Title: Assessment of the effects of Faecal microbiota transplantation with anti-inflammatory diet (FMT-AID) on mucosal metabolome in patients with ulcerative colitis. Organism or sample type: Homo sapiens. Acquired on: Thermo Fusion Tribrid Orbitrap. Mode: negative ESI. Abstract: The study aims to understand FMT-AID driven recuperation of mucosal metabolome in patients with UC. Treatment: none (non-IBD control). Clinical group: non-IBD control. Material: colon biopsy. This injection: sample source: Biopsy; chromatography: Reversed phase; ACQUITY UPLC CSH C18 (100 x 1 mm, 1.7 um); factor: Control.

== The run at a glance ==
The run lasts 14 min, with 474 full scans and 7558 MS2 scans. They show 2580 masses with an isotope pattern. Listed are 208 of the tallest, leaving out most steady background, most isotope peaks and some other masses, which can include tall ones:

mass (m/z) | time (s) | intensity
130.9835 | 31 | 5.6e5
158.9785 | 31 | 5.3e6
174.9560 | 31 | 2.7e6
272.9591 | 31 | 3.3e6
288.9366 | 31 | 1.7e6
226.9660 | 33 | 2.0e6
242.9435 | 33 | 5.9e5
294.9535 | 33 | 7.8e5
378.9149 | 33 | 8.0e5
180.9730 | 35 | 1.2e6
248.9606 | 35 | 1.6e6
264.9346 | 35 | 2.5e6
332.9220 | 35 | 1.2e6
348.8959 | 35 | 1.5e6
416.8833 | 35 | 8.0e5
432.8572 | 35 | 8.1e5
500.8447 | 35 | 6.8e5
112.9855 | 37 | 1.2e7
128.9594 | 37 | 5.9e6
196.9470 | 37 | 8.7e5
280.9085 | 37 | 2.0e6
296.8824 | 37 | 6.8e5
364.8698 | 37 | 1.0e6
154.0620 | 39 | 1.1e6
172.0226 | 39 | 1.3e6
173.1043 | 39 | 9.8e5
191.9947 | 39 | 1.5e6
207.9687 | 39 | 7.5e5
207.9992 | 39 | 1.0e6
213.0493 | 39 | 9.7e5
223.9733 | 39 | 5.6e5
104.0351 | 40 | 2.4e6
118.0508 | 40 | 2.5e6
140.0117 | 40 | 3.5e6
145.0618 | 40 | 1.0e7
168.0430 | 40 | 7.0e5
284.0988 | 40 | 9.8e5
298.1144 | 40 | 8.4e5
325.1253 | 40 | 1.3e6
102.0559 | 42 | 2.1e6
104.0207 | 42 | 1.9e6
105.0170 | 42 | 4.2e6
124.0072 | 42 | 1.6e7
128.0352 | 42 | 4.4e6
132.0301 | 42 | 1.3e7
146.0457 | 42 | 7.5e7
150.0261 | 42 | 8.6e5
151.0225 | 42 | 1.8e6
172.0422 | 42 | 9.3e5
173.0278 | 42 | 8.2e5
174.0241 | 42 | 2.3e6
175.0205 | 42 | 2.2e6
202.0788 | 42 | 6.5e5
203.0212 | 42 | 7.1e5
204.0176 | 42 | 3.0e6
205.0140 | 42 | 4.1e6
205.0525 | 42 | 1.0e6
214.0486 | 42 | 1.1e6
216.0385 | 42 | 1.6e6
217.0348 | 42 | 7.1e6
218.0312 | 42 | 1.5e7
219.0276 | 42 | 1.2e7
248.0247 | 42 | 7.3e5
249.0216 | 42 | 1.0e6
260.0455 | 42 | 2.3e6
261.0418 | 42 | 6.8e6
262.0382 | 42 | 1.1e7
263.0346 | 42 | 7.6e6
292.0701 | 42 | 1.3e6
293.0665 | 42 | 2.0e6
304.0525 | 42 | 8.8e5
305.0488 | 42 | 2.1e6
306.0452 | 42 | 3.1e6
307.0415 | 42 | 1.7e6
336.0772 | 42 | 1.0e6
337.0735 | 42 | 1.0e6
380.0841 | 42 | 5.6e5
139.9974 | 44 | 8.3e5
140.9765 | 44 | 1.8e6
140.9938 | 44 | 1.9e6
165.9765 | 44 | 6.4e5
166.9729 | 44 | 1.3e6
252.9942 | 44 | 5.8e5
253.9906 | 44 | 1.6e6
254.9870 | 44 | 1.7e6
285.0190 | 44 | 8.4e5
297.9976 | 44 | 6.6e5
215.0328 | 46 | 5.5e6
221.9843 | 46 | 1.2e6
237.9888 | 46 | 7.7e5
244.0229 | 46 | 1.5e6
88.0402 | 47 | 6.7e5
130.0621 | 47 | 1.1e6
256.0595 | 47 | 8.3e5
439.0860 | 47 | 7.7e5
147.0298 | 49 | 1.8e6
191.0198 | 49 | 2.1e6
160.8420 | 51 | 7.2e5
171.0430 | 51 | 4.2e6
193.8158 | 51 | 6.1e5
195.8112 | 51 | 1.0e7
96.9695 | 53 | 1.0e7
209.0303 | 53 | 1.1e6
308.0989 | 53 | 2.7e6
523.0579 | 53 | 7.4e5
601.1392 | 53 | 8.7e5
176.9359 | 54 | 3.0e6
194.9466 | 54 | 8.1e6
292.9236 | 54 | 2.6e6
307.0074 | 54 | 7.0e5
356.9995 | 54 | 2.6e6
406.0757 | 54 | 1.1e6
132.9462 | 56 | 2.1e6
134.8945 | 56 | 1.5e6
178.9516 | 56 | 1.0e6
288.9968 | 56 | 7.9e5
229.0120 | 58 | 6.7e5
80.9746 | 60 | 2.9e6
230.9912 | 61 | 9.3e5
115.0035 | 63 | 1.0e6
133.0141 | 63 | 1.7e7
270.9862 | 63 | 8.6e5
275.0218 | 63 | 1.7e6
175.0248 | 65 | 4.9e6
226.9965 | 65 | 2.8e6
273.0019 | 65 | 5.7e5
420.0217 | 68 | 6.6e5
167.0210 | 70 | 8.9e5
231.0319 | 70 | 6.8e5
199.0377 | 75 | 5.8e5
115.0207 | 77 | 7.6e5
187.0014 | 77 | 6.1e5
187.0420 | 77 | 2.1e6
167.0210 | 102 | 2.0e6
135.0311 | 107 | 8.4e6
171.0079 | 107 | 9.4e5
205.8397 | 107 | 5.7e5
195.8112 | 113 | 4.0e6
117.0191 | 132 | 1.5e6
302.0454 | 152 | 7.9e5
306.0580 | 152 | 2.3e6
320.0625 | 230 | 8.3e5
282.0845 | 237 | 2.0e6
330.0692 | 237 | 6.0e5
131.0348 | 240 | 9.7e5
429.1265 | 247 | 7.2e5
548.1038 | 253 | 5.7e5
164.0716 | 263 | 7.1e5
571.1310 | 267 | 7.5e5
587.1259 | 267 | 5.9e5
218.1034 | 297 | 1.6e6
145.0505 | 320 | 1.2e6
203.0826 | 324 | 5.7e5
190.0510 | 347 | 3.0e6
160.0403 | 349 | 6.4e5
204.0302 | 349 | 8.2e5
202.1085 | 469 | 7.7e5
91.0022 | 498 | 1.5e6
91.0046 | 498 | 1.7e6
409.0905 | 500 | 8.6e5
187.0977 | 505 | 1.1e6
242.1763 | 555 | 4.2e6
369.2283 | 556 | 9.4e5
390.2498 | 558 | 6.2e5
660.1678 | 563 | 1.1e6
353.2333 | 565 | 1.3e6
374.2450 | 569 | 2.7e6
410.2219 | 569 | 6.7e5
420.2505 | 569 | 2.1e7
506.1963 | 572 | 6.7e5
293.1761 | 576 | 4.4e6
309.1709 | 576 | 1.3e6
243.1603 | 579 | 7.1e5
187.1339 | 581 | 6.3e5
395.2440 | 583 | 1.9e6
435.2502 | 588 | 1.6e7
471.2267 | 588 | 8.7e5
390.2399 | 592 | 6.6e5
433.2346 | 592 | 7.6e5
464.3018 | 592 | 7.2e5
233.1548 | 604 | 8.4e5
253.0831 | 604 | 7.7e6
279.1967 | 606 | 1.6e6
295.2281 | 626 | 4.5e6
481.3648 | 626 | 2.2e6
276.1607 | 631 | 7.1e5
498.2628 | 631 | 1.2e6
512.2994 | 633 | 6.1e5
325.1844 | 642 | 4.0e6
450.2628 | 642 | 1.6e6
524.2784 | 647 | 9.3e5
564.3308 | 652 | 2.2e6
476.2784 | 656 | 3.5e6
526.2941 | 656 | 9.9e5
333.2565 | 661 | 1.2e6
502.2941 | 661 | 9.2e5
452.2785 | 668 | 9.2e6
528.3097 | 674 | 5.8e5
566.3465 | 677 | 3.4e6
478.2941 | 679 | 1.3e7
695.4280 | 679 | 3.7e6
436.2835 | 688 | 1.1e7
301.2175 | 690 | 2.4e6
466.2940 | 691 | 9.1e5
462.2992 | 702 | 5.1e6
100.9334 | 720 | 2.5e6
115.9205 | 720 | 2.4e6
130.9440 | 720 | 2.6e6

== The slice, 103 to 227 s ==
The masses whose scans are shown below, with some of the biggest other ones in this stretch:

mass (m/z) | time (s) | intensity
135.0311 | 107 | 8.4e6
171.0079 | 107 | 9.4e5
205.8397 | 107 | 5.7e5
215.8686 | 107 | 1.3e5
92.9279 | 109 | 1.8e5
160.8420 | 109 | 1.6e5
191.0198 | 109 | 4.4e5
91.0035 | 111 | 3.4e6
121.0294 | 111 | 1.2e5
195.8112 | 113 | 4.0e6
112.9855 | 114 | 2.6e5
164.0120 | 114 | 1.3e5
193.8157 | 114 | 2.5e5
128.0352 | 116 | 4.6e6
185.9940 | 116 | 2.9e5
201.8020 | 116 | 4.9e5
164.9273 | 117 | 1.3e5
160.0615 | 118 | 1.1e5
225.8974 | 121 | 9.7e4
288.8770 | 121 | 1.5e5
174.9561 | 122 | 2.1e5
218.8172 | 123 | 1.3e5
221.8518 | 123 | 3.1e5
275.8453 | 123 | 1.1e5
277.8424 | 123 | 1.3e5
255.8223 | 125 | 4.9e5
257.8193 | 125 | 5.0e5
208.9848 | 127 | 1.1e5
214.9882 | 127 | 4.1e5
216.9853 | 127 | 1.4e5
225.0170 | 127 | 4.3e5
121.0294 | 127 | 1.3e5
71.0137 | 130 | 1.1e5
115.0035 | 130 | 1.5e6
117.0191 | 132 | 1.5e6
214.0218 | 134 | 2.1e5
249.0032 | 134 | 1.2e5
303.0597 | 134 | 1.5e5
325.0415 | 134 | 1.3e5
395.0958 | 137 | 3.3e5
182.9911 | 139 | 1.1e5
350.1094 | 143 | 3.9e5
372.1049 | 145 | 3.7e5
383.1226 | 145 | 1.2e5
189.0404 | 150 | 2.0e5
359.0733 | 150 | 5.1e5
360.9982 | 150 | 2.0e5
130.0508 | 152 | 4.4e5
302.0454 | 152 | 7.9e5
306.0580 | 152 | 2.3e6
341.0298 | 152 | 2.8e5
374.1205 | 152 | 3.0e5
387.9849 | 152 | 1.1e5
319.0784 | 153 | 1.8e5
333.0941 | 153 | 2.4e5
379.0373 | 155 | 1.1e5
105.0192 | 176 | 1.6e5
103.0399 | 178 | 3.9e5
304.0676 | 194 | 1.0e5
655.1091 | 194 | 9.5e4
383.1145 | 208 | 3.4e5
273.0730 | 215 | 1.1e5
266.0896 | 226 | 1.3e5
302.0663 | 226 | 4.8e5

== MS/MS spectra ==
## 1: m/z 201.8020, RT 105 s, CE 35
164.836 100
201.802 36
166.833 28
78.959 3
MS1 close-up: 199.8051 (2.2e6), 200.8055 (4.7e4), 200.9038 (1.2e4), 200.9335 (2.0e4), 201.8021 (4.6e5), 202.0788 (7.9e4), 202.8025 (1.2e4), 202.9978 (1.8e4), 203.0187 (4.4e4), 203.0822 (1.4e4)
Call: Likely inorganic or metal-containing ion.

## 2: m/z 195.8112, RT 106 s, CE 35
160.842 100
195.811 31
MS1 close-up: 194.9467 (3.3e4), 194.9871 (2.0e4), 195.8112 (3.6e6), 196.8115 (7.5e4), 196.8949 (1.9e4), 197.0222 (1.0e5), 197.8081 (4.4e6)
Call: Likely inorganic or metal-containing ion.

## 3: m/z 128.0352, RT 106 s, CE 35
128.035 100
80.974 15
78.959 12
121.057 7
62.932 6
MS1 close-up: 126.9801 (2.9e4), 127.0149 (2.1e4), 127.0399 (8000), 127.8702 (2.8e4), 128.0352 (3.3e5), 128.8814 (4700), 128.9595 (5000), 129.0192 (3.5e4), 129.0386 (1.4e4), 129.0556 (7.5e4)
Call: Ion formula probably C5H6NO3-.

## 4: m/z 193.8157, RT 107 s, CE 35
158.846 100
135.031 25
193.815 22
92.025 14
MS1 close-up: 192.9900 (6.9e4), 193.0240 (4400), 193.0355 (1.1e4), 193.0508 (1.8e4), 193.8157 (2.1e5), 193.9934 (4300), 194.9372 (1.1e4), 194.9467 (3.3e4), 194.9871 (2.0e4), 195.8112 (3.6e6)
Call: Likely inorganic or metal-containing ion. A better scan would help confirm this.

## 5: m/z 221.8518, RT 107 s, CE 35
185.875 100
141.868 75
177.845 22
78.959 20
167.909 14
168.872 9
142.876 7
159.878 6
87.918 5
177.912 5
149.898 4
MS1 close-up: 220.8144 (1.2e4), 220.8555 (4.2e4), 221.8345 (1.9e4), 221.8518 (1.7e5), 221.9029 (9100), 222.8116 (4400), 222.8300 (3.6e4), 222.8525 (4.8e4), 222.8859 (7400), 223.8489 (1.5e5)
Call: Likely inorganic or metal-containing ion.

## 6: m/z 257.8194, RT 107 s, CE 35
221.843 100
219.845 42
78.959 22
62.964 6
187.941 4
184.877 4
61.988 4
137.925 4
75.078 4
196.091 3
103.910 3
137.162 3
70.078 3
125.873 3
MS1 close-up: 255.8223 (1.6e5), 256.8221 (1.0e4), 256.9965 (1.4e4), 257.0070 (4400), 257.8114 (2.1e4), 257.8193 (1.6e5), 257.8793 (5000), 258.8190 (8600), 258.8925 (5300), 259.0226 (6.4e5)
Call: Likely inorganic or metal-containing ion.

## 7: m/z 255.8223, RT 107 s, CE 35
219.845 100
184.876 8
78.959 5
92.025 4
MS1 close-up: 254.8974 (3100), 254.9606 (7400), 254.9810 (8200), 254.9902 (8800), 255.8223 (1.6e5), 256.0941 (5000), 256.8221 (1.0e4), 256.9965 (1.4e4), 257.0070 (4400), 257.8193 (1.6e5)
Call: Likely inorganic or metal-containing ion. A better scan would help confirm this.

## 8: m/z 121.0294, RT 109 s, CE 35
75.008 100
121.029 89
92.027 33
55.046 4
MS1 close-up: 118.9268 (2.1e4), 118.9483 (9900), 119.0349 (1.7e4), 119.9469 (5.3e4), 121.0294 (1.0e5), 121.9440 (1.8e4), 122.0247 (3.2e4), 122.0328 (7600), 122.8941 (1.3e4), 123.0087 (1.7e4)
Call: C7H5O2-; most likely C7H6O2 as [M-H]-. No structure assigned.

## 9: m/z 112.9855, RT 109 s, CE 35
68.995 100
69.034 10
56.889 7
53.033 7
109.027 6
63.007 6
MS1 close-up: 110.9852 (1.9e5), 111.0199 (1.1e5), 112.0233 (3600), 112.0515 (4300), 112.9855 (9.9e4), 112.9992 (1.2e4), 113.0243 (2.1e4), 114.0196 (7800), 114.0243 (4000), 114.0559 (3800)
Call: Tentatively Trifluoroacetic acid, O=C(O)C(F)(F)F (C2HF3O2, [M-H]-). Class: Carboxylic acids and derivatives.
Ranked candidates for C2HF3O2 [M-H]-: Trifluoroacetic acid, O=C(O)C(F)(F)F, p=53%; something else, p=47%
Peak formulas, by exact mass: 68.995: CF3-

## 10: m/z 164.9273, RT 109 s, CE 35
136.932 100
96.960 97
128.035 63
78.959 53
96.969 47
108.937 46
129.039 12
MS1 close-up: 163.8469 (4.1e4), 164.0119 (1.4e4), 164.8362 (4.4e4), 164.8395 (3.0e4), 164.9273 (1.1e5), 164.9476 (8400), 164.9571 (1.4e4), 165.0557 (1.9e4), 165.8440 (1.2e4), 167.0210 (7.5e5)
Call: Likely inorganic or metal-containing ion. The spectrum may be mixed.

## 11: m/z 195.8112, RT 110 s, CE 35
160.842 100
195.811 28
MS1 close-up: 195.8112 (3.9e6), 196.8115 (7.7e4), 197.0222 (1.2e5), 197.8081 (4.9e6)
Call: Likely inorganic or metal-containing ion.

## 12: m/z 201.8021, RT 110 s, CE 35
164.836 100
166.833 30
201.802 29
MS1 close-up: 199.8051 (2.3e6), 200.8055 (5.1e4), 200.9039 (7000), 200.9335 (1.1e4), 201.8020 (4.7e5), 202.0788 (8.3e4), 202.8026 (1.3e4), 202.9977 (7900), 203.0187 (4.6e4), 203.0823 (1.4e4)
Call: Likely inorganic or metal-containing ion.

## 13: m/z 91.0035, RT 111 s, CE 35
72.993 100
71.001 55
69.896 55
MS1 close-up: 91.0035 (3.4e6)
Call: Ion formula C2H3O4-; adduct and structure open. A better scan would help confirm this.

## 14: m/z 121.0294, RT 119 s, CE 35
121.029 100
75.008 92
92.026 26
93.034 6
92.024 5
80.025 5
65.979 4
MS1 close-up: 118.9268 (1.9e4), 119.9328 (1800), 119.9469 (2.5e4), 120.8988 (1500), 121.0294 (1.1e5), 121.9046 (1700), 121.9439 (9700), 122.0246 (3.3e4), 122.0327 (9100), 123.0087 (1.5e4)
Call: Ion formula C7H5O2-; adduct and structure open. A better scan would help confirm this.

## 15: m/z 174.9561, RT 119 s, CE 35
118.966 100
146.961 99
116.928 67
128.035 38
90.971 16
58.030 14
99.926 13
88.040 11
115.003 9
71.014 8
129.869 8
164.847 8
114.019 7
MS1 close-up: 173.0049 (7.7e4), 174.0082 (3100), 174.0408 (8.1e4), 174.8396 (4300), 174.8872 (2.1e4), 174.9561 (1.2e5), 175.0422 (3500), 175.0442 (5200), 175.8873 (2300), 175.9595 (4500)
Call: Likely inorganic or metal-containing ion.

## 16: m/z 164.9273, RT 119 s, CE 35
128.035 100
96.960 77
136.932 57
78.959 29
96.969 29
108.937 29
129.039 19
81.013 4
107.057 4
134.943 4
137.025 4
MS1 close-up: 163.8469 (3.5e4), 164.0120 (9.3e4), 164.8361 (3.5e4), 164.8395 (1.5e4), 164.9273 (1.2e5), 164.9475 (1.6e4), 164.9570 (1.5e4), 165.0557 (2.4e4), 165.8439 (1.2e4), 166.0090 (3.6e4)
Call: Likely inorganic or metal-containing ion. The spectrum may be mixed.

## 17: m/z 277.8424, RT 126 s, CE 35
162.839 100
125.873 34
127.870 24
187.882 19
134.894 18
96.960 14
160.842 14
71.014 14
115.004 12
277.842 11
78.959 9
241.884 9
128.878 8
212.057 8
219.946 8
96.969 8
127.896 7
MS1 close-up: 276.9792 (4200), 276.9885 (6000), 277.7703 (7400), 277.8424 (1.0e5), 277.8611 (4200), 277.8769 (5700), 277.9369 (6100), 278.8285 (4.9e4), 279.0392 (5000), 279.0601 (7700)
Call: Likely inorganic or metal-containing ion.

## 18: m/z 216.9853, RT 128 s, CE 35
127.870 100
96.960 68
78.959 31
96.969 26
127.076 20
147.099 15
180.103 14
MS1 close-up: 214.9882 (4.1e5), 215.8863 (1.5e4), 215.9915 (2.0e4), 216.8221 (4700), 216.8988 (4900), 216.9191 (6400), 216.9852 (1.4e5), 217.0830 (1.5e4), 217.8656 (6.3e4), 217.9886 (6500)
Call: Likely inorganic or metal-containing ion.

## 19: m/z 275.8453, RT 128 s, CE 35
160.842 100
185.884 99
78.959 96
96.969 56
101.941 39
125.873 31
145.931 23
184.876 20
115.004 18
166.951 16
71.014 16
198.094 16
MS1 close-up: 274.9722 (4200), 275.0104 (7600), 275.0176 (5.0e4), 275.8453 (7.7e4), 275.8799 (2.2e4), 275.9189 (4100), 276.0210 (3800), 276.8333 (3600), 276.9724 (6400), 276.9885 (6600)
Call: Likely inorganic or metal-containing ion.

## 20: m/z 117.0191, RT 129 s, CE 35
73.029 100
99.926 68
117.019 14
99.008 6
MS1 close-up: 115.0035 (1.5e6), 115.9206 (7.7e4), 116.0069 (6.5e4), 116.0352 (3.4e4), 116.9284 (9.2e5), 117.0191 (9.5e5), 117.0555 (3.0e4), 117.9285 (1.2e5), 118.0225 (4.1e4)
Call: Ion formula C4H5O4-; adduct and structure open.
Peak formulas, by exact mass: 73.029: C3H5O2-; 99.008: C4H3O3-; 117.019: C4H5O4- precursor

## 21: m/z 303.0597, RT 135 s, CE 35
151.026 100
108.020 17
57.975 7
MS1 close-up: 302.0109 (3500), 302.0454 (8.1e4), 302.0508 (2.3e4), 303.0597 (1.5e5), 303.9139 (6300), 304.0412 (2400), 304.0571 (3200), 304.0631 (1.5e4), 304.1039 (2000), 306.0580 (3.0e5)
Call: Ion formula C10H7N8O4-; adduct and structure open. A better scan would help confirm this.
Peak formulas, by exact mass: 108.020: C4H2N3O-; 151.026: C5H3N4O2-

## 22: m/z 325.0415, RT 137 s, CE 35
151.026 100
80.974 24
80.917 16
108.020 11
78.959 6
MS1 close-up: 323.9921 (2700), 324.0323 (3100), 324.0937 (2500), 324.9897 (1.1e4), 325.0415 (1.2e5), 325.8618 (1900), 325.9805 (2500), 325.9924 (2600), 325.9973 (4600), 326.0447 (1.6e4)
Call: Ion formula C10H6N8NaO4-; adduct and structure open. Another ion of the same compound would help confirm this.
Peak formulas, by exact mass: 108.020: C4H2N3O-; 151.026: C5H3N4O2-

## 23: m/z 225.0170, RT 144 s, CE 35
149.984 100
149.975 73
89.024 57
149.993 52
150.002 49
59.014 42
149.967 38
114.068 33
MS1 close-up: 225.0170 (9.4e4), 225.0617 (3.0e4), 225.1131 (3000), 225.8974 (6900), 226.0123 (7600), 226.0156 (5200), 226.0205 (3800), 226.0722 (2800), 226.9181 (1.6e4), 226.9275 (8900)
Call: Ion formula probably C7H10ClO6-. Another ion of the same compound would help confirm this. Much of the strong signal is not assigned to this ion.

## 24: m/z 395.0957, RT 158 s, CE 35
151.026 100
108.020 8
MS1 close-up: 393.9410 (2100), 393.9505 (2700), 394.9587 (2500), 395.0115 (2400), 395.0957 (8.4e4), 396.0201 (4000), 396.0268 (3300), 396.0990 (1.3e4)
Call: No confident match or formula.

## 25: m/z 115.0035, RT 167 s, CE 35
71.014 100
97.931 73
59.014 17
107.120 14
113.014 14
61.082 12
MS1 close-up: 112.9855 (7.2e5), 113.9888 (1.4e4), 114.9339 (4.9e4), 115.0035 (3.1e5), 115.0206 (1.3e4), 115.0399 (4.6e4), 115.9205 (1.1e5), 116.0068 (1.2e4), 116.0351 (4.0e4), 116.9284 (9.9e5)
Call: C4H3O4-; most likely C4H4O4 as [M-H]-. No structure assigned. A better scan would help confirm this.
Ranked candidates for C4H4O4 [M-H]-: Fumaric acid, O=C(O)C=CC(=O)O, p=44%; 3-hydroxy-4-oxobut-2-enoic acid, O=CC(O)=CC(=O)O, p=5%; 2-methyl-3-oxooxirane-2-carboxylic acid, CC1(C(=O)O)OC1=O, p=5%; something else, p=46%
Peak formulas, by exact mass: 59.014: C2H3O2-; 71.014: C3H3O2-

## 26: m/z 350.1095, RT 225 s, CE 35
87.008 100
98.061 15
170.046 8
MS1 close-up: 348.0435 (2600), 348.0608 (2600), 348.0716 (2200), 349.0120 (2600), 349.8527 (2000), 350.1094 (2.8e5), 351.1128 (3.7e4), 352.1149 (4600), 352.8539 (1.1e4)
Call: C13H20NO10-; most likely C13H21NO10 as [M-H]-. No structure assigned.
Ranked candidates for C13H21NO10 [M-H]-: N-Acetyl-9-O-acetylneuraminic acid, CC(=O)NC1C(O)CC(O)(C(=O)O)OC1C(O)C(O)COC(C)=O, p=47%; 7-O-Acetyl-N-acetylneuraminic acid, CC(=O)NC1C(O)CC(O)(C(=O)O)OC1C(OC(C)=O)C(O)CO, p=10%; CC(=O)NC(C(O)CC(=O)C(=O)O)C(O)C(O)C(O)COC(C)=O, p=5%; CC(=O)NC1C(O)CC(O)(C(=O)O)OC1C(O)C(CO)OC(C)=O, p=4%; CC(=O)NC1C(OC(C)=O)CC(O)(C(=O)O)OC1C(O)C(O)CO, p=3%; something else, p=31%
Peak formulas, by exact mass: 87.008: C3H3O3-; 98.061: C5H8NO-; 170.046: C7H8NO4-

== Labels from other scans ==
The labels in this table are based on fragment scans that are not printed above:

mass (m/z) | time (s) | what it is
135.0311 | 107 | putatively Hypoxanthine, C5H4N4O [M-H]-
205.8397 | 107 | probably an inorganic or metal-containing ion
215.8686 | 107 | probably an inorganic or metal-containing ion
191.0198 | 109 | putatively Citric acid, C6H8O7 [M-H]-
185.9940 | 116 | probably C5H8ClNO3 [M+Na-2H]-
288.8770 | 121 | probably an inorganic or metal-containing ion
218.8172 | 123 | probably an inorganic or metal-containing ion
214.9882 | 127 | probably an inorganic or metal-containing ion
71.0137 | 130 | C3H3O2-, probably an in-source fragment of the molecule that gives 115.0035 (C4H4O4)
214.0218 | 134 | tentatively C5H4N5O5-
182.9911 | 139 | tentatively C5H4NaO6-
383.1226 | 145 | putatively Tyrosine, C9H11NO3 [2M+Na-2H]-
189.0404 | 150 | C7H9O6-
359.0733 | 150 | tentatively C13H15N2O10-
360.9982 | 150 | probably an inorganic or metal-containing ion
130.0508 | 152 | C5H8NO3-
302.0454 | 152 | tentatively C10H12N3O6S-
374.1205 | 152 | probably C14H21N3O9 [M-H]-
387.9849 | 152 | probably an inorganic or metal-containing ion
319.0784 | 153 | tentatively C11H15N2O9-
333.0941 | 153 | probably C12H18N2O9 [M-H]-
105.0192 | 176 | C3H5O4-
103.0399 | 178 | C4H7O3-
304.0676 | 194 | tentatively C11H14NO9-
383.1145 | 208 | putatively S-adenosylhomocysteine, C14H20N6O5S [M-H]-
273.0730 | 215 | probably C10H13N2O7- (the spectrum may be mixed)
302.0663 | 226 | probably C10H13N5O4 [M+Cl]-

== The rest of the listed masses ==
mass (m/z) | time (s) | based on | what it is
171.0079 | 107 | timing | probably [M+Cl]- of the molecule that gives 135.0311 (putatively Hypoxanthine)
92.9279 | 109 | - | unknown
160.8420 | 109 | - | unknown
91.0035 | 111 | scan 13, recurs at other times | probably C2H3O4- (perhaps background, or a peak's tail)
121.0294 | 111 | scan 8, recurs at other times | probably C7H6O2 [M-H]- (perhaps background, or a peak's tail)
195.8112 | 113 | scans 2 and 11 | probably an inorganic or metal-containing ion
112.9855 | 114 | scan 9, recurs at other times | tentatively Trifluoroacetic acid, C2HF3O2 [M-H]-, usually a lab contaminant (perhaps background, or a peak's tail)
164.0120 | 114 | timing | probably [M-H]- of the molecule that gives 185.9940 (C5H8ClNO3)
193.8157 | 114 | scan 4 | probably an inorganic or metal-containing ion
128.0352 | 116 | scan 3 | tentatively C5H6NO3-
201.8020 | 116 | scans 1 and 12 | probably an inorganic or metal-containing ion
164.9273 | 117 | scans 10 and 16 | probably an inorganic or metal-containing ion
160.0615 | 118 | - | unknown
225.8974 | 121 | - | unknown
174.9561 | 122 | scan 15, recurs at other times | probably an inorganic or metal-containing ion (perhaps background, or a peak's tail)
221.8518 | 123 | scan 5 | probably an inorganic or metal-containing ion
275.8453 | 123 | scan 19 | probably an inorganic or metal-containing ion
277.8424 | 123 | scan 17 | probably an inorganic or metal-containing ion
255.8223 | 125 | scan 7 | probably an inorganic or metal-containing ion
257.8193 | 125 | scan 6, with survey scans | probably an isotope peak of 255.8223
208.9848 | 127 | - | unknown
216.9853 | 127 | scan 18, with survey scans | probably an isotope peak of 214.9882
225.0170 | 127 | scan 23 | tentatively C7H10ClO6- (the spectrum may be mixed)
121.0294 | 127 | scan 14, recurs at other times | probably C7H5O2- (perhaps background, or a peak's tail)
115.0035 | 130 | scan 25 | probably C4H4O4 [M-H]-
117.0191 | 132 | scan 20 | C4H5O4-
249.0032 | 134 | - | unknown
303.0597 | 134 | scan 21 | probably C10H7N8O4-
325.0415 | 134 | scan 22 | probably C10H6N8NaO4-
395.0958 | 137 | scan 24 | unknown
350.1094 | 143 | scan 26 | probably C13H21NO10 [M-H]-
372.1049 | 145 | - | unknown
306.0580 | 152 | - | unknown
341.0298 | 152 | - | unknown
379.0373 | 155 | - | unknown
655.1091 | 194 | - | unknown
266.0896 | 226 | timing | probably [M-H]- of the molecule that gives 302.0663 (C10H13N5O4)

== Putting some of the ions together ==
- At 107 s, 2 masses probably come from one molecule, putatively Hypoxanthine (C5H4N4O): 135.0311 [M-H]- and 171.0079 [M+Cl]-.
- At 116 s, 2 masses probably come from one molecule, C5H8ClNO3: 185.9940 [M+Na-2H]- and 164.0120 [M-H]-.
- At 130 s, 2 masses probably come from one molecule, C4H4O4: 115.0035 [M-H]- and 71.0137 fragment.
- At 226 s, 2 masses probably come from one molecule, C10H13N5O4: 302.0663 [M+Cl]- and 266.0896 [M-H]-.